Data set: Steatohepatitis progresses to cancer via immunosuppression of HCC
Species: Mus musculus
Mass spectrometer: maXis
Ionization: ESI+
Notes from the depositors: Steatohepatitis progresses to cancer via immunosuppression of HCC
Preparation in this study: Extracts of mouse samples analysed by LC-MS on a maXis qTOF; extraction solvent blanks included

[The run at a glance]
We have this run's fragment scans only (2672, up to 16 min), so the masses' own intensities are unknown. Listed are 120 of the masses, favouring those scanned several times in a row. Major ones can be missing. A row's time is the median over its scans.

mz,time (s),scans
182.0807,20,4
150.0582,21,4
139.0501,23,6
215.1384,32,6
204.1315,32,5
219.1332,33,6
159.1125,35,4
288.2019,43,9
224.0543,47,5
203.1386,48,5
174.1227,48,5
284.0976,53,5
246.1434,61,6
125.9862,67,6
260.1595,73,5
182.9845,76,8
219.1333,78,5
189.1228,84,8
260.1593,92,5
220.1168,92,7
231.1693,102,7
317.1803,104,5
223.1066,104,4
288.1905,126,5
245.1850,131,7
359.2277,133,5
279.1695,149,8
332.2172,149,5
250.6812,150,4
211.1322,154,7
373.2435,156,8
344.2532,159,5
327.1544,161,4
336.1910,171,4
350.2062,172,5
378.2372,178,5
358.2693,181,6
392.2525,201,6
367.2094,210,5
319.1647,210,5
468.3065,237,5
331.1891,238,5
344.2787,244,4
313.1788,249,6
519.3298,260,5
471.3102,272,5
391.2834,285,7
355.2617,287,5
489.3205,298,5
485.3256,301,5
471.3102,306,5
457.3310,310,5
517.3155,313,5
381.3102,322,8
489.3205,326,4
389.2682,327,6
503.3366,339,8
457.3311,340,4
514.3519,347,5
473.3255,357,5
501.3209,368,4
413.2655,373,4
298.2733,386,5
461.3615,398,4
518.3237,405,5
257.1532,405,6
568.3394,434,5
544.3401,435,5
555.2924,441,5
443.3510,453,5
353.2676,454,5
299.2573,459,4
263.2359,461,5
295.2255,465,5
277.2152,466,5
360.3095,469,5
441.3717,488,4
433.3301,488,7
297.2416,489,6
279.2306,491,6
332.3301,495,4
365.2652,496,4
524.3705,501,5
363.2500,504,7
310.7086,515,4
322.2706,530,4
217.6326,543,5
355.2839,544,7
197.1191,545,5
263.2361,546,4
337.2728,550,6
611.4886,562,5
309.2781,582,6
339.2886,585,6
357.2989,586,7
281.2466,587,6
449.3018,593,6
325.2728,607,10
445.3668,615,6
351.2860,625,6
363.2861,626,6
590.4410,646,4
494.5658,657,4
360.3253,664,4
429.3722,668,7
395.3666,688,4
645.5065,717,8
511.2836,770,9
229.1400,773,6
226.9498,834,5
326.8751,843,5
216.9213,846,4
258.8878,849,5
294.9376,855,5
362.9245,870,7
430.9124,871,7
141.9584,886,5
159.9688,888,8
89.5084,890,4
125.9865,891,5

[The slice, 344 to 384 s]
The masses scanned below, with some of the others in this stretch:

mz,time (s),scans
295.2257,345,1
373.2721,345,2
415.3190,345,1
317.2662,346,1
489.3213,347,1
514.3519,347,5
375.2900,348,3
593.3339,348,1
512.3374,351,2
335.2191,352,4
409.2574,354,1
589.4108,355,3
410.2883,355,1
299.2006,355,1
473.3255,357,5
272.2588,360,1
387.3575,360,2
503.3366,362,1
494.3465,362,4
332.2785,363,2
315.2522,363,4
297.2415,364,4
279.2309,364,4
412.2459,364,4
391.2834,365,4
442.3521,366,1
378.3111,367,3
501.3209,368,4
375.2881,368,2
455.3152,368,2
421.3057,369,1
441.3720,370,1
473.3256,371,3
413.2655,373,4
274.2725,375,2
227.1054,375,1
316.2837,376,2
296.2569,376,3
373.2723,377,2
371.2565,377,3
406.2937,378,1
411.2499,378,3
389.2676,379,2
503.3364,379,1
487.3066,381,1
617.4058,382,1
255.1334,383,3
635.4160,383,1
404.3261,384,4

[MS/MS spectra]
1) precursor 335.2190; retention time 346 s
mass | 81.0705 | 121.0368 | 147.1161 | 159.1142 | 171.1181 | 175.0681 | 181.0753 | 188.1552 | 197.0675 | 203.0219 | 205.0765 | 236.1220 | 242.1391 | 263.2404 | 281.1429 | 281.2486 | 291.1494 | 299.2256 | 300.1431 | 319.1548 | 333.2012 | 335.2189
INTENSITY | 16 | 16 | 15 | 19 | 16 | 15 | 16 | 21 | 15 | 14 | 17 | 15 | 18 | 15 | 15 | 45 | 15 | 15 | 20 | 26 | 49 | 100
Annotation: Ion formula probably C20H31O4+. A better scan would help confirm this. Some main peaks are unassigned, so the spectrum may be mixed.

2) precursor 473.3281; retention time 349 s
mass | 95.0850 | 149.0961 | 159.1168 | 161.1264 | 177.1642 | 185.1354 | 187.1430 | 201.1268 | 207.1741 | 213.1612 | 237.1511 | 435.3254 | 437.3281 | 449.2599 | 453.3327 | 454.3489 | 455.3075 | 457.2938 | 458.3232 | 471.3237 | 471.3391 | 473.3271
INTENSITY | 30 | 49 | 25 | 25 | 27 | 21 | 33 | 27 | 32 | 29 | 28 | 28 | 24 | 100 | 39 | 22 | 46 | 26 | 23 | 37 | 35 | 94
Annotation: Fragments with one fitting formula: 159.1168 C12H15+, 149.0961 C10H13O+, 95.0850 C7H11+. No confident formula. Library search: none.

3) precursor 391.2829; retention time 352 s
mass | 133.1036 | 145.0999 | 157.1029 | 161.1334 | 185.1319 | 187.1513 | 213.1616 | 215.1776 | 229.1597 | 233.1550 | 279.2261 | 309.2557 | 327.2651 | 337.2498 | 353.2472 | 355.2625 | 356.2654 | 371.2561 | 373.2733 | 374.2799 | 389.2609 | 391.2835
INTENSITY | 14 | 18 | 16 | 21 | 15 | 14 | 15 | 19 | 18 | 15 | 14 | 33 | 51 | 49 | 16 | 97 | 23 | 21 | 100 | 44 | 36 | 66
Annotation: The ion is C24H39O4+.

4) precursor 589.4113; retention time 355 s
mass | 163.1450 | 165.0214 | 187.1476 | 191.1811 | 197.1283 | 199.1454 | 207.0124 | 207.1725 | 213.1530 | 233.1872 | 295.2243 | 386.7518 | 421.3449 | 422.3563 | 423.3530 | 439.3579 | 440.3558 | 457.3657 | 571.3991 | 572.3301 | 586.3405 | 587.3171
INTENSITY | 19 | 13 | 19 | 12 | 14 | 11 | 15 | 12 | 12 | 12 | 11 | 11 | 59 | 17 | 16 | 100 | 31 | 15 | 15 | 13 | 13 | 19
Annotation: Ion formula probably C35H57O7+. A better scan would help confirm this.

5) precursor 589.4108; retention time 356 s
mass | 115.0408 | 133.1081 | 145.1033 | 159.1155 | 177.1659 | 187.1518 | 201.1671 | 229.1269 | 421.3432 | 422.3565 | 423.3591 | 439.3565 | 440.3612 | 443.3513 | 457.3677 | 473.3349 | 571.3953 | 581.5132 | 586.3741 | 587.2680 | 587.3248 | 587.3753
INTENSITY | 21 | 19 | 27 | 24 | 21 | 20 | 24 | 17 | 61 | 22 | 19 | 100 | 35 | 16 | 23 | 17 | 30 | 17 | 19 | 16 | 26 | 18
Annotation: Ion formula probably C35H57O7+. A better scan would help confirm this.

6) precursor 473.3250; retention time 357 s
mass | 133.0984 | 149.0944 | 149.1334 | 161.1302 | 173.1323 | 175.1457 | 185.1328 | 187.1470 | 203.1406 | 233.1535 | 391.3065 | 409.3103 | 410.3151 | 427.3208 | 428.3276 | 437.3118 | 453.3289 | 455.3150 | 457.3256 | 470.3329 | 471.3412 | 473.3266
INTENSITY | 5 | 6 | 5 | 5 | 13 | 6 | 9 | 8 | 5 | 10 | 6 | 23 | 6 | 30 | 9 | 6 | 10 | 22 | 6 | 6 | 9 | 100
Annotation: The ion is C29H45O5+.

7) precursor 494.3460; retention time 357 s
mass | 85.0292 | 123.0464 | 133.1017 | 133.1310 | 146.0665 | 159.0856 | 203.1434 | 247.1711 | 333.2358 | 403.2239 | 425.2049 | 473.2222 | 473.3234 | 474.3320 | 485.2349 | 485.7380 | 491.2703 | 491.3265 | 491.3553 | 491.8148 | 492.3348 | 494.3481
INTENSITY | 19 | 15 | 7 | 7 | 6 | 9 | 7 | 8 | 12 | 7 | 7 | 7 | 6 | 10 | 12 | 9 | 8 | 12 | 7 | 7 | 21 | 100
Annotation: Ion formula probably C28H48NO6+. A better scan would help confirm this.

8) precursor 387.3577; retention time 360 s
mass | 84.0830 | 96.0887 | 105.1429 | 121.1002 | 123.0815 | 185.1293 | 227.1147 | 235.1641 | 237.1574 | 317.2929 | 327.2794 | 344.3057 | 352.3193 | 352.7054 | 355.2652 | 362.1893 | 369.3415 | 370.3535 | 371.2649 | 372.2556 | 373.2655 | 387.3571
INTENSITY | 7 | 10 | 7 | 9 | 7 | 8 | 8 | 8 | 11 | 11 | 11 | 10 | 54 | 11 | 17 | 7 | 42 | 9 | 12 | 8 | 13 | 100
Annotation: Ion formula probably C22H47N2O3+. A better scan would help confirm this.

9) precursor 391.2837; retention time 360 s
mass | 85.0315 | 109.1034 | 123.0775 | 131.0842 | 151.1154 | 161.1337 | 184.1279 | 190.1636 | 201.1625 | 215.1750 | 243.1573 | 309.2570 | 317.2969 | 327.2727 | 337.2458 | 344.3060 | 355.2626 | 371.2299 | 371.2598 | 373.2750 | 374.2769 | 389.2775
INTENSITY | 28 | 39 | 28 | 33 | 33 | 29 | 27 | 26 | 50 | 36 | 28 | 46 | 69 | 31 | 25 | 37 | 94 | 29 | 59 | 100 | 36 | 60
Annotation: The ion is C24H39O4+.

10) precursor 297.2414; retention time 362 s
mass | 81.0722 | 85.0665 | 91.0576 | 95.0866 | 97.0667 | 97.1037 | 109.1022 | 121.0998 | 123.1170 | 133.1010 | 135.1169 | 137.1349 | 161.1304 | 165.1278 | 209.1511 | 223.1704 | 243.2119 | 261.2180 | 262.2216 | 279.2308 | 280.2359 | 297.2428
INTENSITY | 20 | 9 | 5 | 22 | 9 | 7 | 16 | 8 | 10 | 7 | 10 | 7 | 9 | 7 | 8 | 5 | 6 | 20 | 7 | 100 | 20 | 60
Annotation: The ion is C18H33O3+. A better scan would help confirm this.
Peaks: 297.2428 precursor; 279.2308 C18H31O2+ (loss of H2O); 165.1278 C11H17O+; 135.1169 C10H15+; 133.1010 C10H13+; 123.1170 C9H15+

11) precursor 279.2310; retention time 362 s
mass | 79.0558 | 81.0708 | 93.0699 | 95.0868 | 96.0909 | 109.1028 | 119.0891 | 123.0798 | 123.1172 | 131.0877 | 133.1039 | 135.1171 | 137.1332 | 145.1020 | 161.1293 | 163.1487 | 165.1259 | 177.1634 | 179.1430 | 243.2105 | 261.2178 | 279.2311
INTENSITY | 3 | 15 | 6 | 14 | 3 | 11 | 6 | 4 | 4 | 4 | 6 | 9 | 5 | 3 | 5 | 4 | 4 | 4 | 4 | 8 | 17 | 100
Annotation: The ion is C18H31O2+.

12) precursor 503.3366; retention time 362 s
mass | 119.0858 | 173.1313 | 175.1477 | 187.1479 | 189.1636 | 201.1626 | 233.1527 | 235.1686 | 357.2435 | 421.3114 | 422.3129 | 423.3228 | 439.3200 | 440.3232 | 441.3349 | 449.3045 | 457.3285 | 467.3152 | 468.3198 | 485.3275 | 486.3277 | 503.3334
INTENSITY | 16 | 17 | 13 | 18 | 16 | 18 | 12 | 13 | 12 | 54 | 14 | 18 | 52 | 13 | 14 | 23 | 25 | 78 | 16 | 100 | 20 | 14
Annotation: C30H47O6+; most likely C30H46O6 as [M+H]+. No structure assigned. Class: Prenol lipids.
Peaks: 503.3334 precursor; 485.3275 C30H45O5+ (loss of H2O); 467.3152 C30H43O4+ (loss of 2 H2O); 457.3285 C29H45O4+ (loss of CH2O2); 449.3045 C30H41O3+ (loss of 3 H2O); 441.3349 C29H45O3+ (loss of CH2O3); 439.3200 C29H43O3+ (loss of CH2O2 + H2O); 423.3228 C29H43O2+ (loss of CH4O4); 421.3114 C29H41O2+; 357.2435 C23H33O3+; 235.1686 C15H23O2+; 233.1527 C15H21O2+; 201.1626 C15H21+; 189.1636 C14H21+; 187.1479 C14H19+; 175.1477 C13H19+; 173.1313 C13H17+; 119.0858 C9H11+

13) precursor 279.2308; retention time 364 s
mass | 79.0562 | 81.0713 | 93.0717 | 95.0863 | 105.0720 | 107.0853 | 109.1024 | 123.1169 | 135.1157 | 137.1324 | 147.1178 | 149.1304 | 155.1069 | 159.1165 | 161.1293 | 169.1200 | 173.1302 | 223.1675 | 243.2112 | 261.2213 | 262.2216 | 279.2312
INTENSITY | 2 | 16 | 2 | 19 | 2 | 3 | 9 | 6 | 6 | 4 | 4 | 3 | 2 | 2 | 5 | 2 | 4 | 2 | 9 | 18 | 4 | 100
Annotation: The ion is C18H31O2+. A better scan would help confirm this.

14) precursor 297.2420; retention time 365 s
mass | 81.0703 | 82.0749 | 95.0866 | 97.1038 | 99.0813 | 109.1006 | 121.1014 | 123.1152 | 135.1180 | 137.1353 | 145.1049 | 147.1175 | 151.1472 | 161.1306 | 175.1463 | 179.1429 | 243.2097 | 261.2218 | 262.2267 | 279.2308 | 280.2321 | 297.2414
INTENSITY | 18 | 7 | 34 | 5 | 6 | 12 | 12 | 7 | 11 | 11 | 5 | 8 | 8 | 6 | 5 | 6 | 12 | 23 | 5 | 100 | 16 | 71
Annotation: The ion is C18H33O3+. A better scan would help confirm this.
Peaks: 297.2414 precursor; 279.2308 C18H31O2+ (loss of H2O); 261.2218 C18H29O+ (loss of 2 H2O); 243.2097 C18H27+ (loss of 3 H2O); 179.1429 C12H19O+; 151.1472 C11H19+; 121.1014 C9H13+; 109.1006 C8H13+; 81.0703 C6H9+

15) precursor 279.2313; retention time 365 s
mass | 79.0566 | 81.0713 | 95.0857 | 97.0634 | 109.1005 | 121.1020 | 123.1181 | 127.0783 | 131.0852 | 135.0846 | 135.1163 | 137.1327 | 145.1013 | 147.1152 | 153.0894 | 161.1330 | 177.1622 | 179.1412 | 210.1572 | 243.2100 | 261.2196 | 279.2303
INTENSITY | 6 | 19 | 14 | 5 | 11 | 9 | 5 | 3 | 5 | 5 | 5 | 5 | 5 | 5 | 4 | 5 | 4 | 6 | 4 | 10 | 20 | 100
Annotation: The ion is C18H31O2+.

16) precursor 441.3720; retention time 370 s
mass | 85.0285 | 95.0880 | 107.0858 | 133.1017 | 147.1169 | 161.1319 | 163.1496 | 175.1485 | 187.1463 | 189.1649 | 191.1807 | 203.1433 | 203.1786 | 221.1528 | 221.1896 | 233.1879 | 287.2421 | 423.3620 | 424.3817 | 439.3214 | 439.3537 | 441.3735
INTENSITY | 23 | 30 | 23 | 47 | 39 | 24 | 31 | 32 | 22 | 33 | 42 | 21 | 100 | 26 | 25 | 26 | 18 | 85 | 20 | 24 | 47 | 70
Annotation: The ion is C30H49O2+.

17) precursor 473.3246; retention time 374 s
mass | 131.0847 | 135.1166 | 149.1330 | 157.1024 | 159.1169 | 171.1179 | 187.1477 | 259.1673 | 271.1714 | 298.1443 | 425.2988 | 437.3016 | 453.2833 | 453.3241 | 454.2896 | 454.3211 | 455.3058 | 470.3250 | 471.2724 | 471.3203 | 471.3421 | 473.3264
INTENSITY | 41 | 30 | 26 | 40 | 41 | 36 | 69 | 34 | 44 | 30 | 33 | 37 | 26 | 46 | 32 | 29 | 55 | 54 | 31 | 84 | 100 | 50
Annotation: Ion formula probably C29H45O5+.

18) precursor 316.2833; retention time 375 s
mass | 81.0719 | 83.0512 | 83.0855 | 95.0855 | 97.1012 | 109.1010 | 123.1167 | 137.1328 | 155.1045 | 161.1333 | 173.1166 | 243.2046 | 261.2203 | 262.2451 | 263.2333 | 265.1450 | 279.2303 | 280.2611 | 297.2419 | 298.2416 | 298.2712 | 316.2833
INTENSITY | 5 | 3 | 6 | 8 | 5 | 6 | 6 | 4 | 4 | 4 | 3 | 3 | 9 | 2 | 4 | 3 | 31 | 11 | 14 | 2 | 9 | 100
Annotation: C18H38NO3+; most likely C18H37NO3 as [M+H]+. No structure assigned.

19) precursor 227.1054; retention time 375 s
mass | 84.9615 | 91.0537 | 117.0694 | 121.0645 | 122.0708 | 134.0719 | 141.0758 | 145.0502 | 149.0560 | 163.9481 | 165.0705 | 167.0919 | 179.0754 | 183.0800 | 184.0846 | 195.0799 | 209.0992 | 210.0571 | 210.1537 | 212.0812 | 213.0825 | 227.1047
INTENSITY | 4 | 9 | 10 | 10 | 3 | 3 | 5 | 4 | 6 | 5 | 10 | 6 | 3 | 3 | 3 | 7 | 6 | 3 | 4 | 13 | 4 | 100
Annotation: C15H15O2+; most likely C15H14O2 as [M+H]+. No structure assigned.

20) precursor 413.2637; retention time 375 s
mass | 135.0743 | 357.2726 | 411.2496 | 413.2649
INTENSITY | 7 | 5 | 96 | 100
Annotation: Ion formula probably C24H38NaO4+. A better scan would help confirm this.

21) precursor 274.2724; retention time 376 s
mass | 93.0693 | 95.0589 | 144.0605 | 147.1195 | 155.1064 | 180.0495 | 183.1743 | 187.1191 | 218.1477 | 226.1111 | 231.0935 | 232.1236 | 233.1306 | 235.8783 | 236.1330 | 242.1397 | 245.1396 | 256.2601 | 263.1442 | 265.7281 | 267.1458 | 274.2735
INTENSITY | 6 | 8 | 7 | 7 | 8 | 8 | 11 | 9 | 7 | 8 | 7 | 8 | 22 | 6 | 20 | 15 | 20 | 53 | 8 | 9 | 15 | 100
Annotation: Ion formula probably C16H36NO2+. A better scan would help confirm this.

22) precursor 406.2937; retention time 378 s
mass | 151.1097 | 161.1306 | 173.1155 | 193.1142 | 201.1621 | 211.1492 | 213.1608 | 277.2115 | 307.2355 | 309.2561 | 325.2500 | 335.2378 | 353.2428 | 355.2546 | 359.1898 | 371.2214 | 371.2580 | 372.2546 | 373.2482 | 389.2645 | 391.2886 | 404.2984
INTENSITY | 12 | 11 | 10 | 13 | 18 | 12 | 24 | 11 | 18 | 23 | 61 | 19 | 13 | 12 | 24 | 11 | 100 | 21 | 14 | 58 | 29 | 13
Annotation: The ion is C24H40NO4+.

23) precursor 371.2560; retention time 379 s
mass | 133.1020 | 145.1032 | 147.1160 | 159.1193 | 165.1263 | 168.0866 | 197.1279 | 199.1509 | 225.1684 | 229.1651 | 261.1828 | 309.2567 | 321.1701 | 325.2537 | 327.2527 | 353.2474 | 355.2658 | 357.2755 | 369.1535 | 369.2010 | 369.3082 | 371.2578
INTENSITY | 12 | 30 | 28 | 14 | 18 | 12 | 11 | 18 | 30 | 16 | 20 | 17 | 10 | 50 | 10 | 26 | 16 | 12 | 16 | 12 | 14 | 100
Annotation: Precursor loses H2O to 353.2474. Fragments with one fitting formula: 147.1160 C11H15+. No confident formula. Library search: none.

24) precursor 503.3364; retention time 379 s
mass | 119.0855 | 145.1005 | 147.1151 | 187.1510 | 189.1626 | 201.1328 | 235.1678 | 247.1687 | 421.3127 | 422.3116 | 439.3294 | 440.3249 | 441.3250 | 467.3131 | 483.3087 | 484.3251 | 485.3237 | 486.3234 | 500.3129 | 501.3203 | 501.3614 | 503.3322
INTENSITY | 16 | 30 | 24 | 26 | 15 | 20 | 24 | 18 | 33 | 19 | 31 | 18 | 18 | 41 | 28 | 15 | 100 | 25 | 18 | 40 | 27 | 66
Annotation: Ion formula probably C30H47O6+.

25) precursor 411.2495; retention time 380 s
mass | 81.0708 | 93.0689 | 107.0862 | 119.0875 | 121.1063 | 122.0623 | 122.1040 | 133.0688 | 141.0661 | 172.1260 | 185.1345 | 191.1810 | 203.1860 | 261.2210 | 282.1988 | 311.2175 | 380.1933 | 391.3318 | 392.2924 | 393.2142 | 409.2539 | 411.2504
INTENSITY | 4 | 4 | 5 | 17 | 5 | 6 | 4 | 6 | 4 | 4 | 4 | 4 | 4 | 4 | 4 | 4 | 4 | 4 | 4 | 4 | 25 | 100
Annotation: The ion is C24H36NaO4+. This ion alone may not settle the call.

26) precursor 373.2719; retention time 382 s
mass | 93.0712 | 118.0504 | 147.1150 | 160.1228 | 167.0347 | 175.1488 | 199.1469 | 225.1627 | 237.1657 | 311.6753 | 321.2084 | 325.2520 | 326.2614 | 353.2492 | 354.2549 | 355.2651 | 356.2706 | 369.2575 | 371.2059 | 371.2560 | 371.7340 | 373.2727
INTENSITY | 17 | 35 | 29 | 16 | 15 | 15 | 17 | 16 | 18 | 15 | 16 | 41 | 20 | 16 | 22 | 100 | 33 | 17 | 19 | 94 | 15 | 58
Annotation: Ion formula probably C24H37O3+.

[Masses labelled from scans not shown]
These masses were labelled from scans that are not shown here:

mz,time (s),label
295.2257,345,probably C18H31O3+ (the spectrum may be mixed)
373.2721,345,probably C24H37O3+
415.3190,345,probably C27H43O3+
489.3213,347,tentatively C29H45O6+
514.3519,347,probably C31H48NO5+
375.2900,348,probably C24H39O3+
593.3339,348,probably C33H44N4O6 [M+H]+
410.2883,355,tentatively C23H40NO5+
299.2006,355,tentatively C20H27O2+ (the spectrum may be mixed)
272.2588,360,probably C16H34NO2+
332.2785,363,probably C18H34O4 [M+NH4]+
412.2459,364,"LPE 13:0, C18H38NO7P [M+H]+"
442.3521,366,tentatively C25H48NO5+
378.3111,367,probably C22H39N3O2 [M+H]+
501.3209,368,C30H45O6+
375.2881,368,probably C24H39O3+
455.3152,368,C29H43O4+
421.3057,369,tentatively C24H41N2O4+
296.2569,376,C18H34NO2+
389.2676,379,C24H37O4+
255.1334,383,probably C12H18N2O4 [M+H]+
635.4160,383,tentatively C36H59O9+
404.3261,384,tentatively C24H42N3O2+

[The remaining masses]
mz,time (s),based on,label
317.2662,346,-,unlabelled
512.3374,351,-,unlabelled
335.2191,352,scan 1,tentatively C20H31O4+ (the spectrum may be mixed)
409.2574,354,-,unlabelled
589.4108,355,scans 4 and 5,tentatively C35H57O7+
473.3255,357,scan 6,probably C29H45O5+
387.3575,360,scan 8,tentatively C22H47N2O3+
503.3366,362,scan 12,probably C30H46O6 [M+H]+
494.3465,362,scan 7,tentatively C28H48NO6+
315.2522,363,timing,probably [M+H]+ of the molecule that gives 332.2785 (C18H34O4)
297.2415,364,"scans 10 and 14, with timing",probably [M+H-H2O]+ of the molecule that gives 332.2785 (C18H34O4)
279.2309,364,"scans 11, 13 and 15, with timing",probably [M+H-2H2O]+ of the molecule that gives 332.2785 (C18H34O4)
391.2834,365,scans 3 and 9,probably C24H39O4+
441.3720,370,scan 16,probably C30H49O2+
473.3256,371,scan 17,tentatively C29H45O5+
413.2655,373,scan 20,tentatively C24H38NaO4+
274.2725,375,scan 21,tentatively C16H36NO2+
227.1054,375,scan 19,probably C15H14O2 [M+H]+
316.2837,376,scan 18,probably C18H37NO3 [M+H]+
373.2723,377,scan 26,tentatively C24H37O3+
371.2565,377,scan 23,unlabelled
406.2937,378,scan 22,probably C24H40NO4+
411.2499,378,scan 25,probably C24H36NaO4+
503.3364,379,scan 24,tentatively C30H47O6+
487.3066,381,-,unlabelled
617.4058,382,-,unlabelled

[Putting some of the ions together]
- At 363 s, 4 masses probably come from one molecule, C18H34O4: 332.2785 [M+NH4]+, 315.2522 [M+H]+, 297.2415 [M+H-H2O]+ and 279.2309 [M+H-2H2O]+.